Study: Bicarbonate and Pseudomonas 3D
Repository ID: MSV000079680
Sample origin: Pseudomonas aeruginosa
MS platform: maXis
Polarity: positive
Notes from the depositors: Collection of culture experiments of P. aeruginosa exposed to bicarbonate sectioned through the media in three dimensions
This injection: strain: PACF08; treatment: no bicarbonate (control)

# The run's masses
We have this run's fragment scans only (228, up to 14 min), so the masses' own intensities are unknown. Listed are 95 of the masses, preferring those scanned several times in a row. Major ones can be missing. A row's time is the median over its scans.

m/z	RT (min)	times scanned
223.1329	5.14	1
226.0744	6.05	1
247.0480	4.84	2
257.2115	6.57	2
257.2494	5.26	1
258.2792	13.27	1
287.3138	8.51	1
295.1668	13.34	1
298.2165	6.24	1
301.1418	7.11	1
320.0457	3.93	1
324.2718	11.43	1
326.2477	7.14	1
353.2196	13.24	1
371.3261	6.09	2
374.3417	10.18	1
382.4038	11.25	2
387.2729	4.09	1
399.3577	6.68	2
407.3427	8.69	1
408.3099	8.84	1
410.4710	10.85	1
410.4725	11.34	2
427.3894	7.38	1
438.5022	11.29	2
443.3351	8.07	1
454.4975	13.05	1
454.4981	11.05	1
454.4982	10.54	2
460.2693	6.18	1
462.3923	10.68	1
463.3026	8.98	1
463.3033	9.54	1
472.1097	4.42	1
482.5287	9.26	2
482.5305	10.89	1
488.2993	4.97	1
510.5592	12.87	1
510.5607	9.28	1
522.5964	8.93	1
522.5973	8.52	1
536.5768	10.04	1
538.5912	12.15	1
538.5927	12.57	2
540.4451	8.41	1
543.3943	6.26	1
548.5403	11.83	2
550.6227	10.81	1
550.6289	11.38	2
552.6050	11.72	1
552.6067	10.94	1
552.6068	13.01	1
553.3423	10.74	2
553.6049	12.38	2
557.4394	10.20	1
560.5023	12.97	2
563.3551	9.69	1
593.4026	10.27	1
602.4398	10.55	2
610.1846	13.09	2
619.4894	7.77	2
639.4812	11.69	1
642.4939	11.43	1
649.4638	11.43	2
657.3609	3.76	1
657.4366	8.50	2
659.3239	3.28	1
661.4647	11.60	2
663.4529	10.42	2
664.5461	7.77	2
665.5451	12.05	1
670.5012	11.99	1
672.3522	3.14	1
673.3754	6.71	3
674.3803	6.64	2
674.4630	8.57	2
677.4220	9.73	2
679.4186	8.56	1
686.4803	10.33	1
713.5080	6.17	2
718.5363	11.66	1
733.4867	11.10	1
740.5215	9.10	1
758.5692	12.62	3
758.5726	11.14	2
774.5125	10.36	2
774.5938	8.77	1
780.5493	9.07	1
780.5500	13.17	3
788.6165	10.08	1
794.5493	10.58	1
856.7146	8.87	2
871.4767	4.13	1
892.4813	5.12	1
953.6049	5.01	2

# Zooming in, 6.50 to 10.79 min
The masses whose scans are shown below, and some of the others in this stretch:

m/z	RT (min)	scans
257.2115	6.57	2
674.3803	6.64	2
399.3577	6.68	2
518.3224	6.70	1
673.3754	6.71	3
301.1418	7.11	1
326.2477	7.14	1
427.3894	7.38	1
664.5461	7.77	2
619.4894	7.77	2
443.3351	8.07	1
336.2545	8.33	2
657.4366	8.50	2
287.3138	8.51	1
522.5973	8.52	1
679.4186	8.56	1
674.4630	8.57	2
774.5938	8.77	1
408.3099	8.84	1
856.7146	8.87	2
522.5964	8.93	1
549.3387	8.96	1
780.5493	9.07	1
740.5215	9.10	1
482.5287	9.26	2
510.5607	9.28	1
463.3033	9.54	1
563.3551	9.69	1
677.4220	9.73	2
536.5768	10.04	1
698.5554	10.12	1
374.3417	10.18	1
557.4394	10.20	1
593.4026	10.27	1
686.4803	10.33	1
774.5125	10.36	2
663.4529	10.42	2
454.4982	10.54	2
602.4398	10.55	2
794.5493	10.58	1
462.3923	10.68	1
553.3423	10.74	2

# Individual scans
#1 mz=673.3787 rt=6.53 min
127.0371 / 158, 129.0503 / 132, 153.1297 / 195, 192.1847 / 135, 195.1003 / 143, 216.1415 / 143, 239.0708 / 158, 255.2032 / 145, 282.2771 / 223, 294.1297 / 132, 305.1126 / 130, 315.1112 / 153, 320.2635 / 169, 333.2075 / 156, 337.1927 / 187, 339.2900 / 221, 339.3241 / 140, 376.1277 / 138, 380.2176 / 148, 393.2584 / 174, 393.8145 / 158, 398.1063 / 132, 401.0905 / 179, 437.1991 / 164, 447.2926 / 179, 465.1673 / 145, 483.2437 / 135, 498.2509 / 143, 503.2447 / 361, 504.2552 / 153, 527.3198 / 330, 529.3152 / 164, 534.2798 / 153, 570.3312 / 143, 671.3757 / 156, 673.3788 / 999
Ion formula probably C32H58NaO13+.
Peak assignments:
- 398.1063 = C14H22O13+•
- 393.2584 = C21H38NaO5+
- 339.3241 = C22H43O2+
- 339.2900 = C21H39O3+
- 333.2075 = C20H29O4+
- 239.0708 = C15H11O3+
- 127.0371 = C4H8NaO3+

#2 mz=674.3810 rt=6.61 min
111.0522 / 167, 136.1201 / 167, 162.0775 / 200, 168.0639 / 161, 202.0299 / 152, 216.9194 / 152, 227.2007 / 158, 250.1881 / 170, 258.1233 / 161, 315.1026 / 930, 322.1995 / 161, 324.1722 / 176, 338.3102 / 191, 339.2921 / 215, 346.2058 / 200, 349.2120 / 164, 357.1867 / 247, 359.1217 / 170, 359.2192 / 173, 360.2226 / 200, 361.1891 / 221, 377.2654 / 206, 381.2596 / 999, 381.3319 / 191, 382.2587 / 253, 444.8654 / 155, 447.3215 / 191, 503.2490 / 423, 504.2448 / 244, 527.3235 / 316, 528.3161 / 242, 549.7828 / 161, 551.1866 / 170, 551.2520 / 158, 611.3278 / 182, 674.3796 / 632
Ion formula probably C32H58NaO13+. What was isolated is the M+1 isotope of that ion.

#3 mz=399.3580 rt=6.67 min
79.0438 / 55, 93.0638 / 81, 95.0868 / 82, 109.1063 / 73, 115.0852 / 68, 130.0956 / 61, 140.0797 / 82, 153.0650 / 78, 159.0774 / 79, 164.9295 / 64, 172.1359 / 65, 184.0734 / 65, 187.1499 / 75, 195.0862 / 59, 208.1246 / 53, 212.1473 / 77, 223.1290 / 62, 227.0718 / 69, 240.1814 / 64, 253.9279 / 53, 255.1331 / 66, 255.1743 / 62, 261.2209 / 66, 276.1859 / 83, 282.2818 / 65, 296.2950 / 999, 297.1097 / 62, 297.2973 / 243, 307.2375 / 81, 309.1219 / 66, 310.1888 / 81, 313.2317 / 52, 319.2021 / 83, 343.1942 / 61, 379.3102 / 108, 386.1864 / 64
Likely formula C23H46N2O3 ([M+H]+, ion C23H47N2O3+). Likely class: Carboxylic acids and derivatives.
Peak assignments:
- 296.2950 = C19H38NO+
- 159.0774 = C6H11N2O3+
- 115.0852 = C5H11N2O+
Structure candidates for C23H46N2O3 [M+H]+, most likely first:
- pendecamaine, CCCCCCCCCCCCCCCC(=O)NCCC[N+](C)(C)CC(=O)[O-], p=0.50
- something else, p=0.50

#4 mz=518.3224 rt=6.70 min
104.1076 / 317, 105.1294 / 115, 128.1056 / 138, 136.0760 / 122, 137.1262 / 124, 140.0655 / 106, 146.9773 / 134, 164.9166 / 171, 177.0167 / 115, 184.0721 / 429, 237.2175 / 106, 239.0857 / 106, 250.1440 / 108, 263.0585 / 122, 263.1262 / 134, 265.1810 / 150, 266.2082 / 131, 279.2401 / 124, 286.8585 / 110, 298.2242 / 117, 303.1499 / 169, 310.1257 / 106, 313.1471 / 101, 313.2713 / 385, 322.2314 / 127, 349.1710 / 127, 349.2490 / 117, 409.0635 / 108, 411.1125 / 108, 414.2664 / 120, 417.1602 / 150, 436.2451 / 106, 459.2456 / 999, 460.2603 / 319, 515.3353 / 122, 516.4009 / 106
Probably LPC 16:0, C24H50NO7P, as [M+Na]+.
Peak assignments:
- 459.2456 = C21H41NaO7P+ (loss of C3H9N)
- 313.2713 = C19H37O3+
- 266.2082 = C14H29NNaO2+
- 265.1810 = C16H25O3+
- 250.1440 = C14H20NO3+
- 237.2175 = C14H30NaO+
- 136.0760 = C8H10NO+
- 128.1056 = C7H14NO+
- 104.1076 = C5H14NO+

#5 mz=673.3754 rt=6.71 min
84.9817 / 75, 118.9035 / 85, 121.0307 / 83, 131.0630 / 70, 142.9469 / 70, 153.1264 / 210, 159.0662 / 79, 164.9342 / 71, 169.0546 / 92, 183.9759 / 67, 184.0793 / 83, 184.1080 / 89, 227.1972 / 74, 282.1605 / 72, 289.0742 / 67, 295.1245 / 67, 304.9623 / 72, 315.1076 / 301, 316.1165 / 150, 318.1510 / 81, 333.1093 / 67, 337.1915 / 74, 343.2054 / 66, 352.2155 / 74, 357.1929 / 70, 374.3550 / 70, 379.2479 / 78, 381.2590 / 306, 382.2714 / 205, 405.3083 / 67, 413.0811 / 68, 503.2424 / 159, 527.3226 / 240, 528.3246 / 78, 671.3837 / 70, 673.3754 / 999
Ion formula probably C32H58NaO13+. This scan alone may not settle the call.
Peak assignments:
- 673.3754 = C32H58NaO13+ (precursor)
- 527.3226 = C28H47O9+
- 503.2424 = C22H40NaO11+
- 381.2590 = C20H38NaO5+
- 374.3550 = C26H46O+•
- 357.1929 = C18H29O7+
- 343.2054 = C25H27O+
- 316.1165 = C14H20O8+•
- 315.1076 = C14H19O8+
- 289.0742 = C8H17O11+
- 153.1264 = C10H17O+
Structure candidates for C32H58O13 [M+Na]+, most likely first:
- Rha-Rha-C10-C10, CCCCCCCC(CC(=O)O)OC(=O)CC(CCCCCCC)OC1OC(C)C(O)C(O)C1OC1OC(C)C(O)C(O)C1O, p=0.28
- CCCCCCCC(CC(=O)O)OC(=O)CC(CCCCCCC)OC1OC(C)C(O)C(OC2OC(C)C(O)C(O)C2O)C1O, p=0.10
- CCCCCC(C)C(CC(=O)O)OC(=O)CC(OC1OC(C)C(O)C(O)C1OC1OC(C)C(O)C(O)C1O)C(C)CCCCC, p=0.07
- something else, p=0.55

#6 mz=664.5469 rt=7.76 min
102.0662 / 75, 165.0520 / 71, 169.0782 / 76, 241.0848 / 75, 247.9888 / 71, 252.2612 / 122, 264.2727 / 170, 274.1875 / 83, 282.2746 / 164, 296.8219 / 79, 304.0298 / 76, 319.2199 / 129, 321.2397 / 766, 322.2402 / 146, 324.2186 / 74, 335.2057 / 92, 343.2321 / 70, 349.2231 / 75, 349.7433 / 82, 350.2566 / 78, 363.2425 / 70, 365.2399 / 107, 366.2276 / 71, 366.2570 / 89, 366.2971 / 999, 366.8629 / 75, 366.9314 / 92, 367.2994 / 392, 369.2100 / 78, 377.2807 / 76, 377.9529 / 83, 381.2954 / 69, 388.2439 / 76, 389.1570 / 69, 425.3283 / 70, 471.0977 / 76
Ion formula probably C40H74NO6+. This scan alone may not settle the call.
Peak assignments:
- 425.3283 = C25H45O5+
- 366.2971 = C22H40NO3+
- 366.2276 = C20H32NO5+
- 324.2186 = C18H30NO4+
- 321.2397 = C20H33O3+
- 241.0848 = C15H13O3+

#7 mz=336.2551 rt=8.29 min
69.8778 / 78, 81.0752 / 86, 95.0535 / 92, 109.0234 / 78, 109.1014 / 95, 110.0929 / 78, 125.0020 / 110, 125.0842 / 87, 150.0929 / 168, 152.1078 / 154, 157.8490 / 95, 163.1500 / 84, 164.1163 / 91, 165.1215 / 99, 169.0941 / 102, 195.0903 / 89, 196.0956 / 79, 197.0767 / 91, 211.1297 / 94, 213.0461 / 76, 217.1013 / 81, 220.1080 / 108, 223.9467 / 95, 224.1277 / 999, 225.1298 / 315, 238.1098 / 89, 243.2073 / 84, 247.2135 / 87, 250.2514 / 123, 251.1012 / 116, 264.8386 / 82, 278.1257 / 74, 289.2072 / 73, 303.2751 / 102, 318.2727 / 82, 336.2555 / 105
The ion is C20H34NO3+.
Peak assignments:
- 336.2555 = C20H34NO3+ (precursor)
- 250.2514 = C17H32N+ (loss of C3H2O3)
- 224.1277 = C12H18NO3+
- 220.1080 = C13H16O3+•
- 196.0956 = C10H14NO3+
- 152.1078 = C9H14NO+
- 109.1014 = C8H13+

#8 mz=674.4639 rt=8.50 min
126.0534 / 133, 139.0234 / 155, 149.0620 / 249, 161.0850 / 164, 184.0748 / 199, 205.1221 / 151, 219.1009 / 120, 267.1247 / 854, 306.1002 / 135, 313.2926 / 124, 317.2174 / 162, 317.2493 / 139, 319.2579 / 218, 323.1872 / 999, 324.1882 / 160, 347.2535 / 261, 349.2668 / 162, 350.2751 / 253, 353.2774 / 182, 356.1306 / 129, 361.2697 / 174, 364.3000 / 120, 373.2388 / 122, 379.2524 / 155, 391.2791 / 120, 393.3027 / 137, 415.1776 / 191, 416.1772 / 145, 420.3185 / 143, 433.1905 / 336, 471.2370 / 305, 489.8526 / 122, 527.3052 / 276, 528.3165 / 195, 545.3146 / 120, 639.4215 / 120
Ion formula probably C39H64NO8+. This scan alone may not settle the call.

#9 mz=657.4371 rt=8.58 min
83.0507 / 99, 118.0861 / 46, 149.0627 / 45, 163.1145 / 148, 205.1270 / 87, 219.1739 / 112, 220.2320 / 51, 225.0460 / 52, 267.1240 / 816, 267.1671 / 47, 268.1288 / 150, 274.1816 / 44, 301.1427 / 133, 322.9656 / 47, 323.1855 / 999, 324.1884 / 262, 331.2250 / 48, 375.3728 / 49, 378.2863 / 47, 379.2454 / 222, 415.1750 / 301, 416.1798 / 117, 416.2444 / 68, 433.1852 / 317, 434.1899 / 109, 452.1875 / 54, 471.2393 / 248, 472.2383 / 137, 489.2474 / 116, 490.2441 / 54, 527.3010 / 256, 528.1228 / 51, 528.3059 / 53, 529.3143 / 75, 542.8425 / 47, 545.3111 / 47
[M+H]+ of C39H60O8; best candidate, uncertain: CC(C)(C)c1cc(CCC(=O)OCC(CO)(CO)COC(=O)CCc2cc(C(C)(C)C)c(O)c(C(C)(C)C)c2)cc(C(C)(C)C)c1O. Likely class: Benzene and substituted derivatives.
Peak assignments:
- 545.3111 = C31H45O8+
- 529.3143 = C31H45O7+
- 527.3010 = C31H43O7+
- 489.2474 = C27H37O8+
- 471.2393 = C27H35O7+
- 433.1852 = C23H29O8+
- 415.1750 = C23H27O7+
- 379.2454 = C22H35O5+
- 331.2250 = C21H31O3+
- 323.1855 = C18H27O5+
- 301.1427 = C18H21O4+
- 267.1240 = C14H19O5+
- 219.1739 = C15H23O+
Structure candidates for C39H60O8 [M+H]+, most likely first:
- CC(C)(C)c1cc(CCC(=O)OCC(CO)(CO)COC(=O)CCc2cc(C(C)(C)C)c(O)c(C(C)(C)C)c2)cc(C(C)(C)C)c1O, p=0.61
- CC(C)(C)c1cc(CCC(=O)OCC(C)(COC(=O)CCc2cc(C(C)(C)C)c(O)c(C(C)(C)C)c2)C(O)O)cc(C(C)(C)C)c1O, p=0.07
- something else, p=0.32

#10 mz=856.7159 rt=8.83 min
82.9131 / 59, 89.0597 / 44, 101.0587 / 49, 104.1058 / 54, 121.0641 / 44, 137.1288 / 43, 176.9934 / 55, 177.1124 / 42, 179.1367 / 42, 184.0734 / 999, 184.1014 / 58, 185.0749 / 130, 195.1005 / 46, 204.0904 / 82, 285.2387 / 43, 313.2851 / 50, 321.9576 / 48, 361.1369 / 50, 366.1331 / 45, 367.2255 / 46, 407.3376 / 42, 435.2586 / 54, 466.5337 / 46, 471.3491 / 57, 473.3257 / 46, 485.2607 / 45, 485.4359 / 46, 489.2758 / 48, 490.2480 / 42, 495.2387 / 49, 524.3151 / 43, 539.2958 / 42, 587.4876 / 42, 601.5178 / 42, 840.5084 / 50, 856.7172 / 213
ether phosphatidylcholine; PC O-42:2; C50H98NO7P; [M+H]+.
Peak assignments:
- 856.7172 = C50H99NO7P+ (precursor)
- 466.5337 = C32H68N+
- 195.1005 = C11H15O3+
- 184.0734 = C5H15NO4P+
- 176.9934 = C5H6O5P+
- 121.0641 = C8H9O+
- 104.1058 = C5H14NO+
- 101.0587 = C5H9O2+

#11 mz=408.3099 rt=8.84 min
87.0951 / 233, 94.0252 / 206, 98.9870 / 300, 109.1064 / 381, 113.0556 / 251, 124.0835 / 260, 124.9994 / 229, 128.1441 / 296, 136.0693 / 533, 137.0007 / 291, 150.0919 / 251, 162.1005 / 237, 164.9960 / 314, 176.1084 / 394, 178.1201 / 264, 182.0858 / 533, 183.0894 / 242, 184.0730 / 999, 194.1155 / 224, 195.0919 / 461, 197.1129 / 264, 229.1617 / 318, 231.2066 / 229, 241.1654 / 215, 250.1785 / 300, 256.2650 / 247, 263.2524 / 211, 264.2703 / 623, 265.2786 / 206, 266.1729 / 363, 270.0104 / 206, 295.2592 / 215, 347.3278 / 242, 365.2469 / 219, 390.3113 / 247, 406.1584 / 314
By mass alone: 150.0919 C9H12NO+, 128.1441 C8H18N+.

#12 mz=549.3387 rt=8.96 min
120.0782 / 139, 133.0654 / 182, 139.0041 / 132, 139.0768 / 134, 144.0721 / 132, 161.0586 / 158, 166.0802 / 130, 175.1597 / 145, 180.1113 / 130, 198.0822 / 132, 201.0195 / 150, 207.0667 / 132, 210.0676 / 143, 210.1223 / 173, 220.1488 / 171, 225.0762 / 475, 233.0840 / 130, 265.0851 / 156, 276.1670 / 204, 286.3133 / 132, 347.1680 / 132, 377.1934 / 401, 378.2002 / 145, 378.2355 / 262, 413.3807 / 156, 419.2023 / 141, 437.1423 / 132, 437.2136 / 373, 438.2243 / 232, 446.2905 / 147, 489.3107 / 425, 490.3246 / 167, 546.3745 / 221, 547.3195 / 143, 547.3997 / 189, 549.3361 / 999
Ion formula probably C29H50NaO8+. This scan alone may not settle the call.

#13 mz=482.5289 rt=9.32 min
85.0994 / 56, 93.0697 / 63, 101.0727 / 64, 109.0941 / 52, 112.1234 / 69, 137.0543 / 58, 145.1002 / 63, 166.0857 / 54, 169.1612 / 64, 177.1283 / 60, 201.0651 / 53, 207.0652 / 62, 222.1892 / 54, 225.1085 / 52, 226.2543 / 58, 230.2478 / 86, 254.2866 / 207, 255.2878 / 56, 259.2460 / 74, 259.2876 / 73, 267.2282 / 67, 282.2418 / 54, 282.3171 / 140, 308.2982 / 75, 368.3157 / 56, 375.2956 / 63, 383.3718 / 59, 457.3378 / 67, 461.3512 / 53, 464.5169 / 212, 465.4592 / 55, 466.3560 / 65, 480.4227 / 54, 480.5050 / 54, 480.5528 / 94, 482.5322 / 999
Precursor loses H2O to 464.5169. By mass alone: 93.0697 C7H9+.

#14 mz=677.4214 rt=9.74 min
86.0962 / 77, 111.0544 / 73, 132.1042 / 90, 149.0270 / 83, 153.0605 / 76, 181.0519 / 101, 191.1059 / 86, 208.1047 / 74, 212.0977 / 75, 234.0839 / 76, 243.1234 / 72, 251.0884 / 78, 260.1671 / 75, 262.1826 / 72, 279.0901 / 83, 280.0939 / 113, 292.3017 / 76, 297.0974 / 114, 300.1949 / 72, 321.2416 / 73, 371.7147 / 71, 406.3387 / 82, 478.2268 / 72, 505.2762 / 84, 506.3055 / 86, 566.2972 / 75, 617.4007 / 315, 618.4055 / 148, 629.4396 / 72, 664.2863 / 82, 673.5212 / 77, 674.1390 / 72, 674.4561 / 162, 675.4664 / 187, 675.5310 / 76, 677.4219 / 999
Precursor loses C2H4O2 to 617.4007. By mass alone: 86.0962 C5H12N+. Possible markers: 86.0962 (leucine or isoleucine immonium).

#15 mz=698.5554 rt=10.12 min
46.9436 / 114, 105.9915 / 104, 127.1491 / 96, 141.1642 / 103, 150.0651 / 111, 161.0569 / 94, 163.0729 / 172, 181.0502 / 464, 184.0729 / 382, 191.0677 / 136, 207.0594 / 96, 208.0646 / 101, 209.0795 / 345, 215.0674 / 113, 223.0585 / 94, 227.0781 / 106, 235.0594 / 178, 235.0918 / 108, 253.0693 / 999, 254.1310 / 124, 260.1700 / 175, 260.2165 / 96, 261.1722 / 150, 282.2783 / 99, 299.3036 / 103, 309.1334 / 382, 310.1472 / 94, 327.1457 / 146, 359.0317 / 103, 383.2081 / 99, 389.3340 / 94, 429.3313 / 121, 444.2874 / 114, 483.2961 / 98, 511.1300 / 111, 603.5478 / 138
By mass alone: 141.1642 C10H21+, 127.1491 C9H19+.

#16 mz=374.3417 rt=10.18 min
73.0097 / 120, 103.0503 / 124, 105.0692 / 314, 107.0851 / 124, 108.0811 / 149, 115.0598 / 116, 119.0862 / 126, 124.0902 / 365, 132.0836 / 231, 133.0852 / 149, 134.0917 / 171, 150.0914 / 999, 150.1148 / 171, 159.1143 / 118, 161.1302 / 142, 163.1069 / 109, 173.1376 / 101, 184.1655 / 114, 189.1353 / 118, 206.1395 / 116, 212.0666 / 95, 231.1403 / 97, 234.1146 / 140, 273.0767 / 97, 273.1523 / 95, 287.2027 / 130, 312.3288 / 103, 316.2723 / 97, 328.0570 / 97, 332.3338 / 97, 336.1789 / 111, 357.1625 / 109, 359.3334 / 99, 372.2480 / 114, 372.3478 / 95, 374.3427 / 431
Ion formula probably C25H44NO+. Some main peaks are unassigned, so the spectrum may be mixed.

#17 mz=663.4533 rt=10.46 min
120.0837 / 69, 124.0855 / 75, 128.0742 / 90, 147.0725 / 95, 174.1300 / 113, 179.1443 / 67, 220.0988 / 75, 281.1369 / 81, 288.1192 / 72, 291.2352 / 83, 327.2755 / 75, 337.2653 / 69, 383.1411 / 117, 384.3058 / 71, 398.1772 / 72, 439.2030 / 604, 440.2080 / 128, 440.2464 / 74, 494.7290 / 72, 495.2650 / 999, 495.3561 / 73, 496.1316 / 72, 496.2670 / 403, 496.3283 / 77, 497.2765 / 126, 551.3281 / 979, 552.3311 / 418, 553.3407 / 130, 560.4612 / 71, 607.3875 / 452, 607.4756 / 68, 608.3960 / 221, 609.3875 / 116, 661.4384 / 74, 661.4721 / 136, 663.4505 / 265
Level 3: C42H63O4P | [M+H]+ | Tris(2,4-di-tert-butylphenyl)phosphate or isomer | CC(C)(C)c1ccc(OP(=O)(Oc2ccc(C(C)(C)C)cc2C(C)(C)C)Oc2ccc(C(C)(C)C)cc2C(C)(C)C)c(C(C)(C)C)c1.
Peak assignments:
- 663.4505 = C42H64O4P+ (precursor)
- 608.3960 = C38H57O4P+•
- 607.3875 = C38H56O4P+ (loss of C4H8)
- 553.3407 = C34H50O4P+
- 551.3281 = C34H48O4P+
- 495.2650 = C30H40O4P+
- 439.2030 = C26H32O4P+
- 383.1411 = C22H24O4P+

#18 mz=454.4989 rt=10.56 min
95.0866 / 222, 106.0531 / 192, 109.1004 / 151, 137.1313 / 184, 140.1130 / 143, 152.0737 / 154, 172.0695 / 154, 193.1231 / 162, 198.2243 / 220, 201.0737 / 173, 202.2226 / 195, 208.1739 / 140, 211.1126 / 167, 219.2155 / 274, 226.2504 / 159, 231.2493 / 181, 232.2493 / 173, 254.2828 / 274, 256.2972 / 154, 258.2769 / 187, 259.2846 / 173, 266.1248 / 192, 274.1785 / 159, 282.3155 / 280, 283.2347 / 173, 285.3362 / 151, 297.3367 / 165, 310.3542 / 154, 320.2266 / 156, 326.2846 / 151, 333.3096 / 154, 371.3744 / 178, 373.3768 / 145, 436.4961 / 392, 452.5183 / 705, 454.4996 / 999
Ion formula probably C30H64NO+. This scan alone may not settle the call. Some main peaks are unassigned, so the spectrum may be mixed.

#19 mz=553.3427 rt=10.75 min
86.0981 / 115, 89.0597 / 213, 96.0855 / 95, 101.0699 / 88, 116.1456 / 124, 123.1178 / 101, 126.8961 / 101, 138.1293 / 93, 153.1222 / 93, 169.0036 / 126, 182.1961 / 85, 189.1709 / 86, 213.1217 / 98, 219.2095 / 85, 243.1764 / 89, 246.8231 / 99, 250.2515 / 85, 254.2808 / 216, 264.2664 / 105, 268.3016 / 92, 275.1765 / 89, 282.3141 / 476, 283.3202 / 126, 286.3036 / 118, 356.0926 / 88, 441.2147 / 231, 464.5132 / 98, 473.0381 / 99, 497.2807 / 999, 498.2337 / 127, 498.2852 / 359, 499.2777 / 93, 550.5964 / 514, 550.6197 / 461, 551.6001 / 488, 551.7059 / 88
Precursor loses C4H8 to 497.2807. By mass alone: 123.1178 C9H15+, 101.0699 C4H9N2O+, 89.0597 C4H9O2+. Possible markers: 89.0597 (polyethylene glycol unit).

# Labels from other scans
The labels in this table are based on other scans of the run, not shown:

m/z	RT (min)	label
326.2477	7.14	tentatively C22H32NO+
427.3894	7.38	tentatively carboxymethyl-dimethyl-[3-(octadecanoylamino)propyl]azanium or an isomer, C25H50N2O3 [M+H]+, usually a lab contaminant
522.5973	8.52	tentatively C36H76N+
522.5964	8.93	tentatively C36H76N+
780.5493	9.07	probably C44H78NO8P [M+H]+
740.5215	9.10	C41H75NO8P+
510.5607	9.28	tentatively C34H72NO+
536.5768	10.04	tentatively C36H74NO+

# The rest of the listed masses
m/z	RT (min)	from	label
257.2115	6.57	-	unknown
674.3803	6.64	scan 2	perhaps an isotope peak of C32H58NaO13+
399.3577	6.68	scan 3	probably C23H46N2O3 [M+H]+
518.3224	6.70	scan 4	likely LPC 16:0, C24H50NO7P [M+Na]+
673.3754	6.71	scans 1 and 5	tentatively C32H58NaO13+
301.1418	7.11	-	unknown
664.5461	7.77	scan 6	tentatively C40H74NO6+
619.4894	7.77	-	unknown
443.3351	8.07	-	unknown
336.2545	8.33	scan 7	C20H34NO3+
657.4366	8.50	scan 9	tentatively CC(C)(C)c1cc(CCC(=O)OCC(CO)(CO)COC(=O)CCc2cc(C(C)(C)C)c(O)c(C(C)(C)C)c2)cc(C(C)(C)C)c1O, C39H60O8 [M+H]+, usually a lab contaminant
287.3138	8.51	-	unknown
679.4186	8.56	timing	probably [M+Na]+ of the molecule that gives 657.4366 (C39H60O8), usually a lab contaminant
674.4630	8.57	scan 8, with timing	probably [M+NH4]+ of the molecule that gives 657.4366 (C39H60O8), usually a lab contaminant
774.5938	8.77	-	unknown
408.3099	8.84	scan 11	unknown
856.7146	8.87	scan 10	PC O-42:2, C50H98NO7P [M+H]+
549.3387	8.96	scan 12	tentatively C29H50NaO8+
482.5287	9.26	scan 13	unknown
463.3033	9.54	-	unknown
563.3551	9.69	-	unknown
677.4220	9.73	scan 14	unknown
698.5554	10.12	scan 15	unknown
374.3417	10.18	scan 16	tentatively C25H44NO+ (the spectrum may be mixed)
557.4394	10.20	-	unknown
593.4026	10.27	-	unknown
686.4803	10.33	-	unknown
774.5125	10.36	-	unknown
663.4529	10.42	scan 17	tentatively Tris(2,4-di-tert-butylphenyl)phosphate or an isomer, C42H63O4P [M+H]+, usually a lab contaminant
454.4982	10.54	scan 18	tentatively C30H64NO+ (the spectrum may be mixed)
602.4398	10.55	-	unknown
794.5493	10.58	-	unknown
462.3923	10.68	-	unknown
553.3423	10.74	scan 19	unknown

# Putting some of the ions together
- At 8.50 min, 3 masses probably come from one molecule, tentatively CC(C)(C)c1cc(CCC(=O)OCC(CO)(CO)COC(=O)CCc2cc(C(C)(C)C)c(O)c(C(C)(C)C)c2)cc(C(C)(C)C)c1O (C39H60O8), usually a lab contaminant: 657.4366 [M+H]+, 679.4186 [M+Na]+ and 674.4630 [M+NH4]+.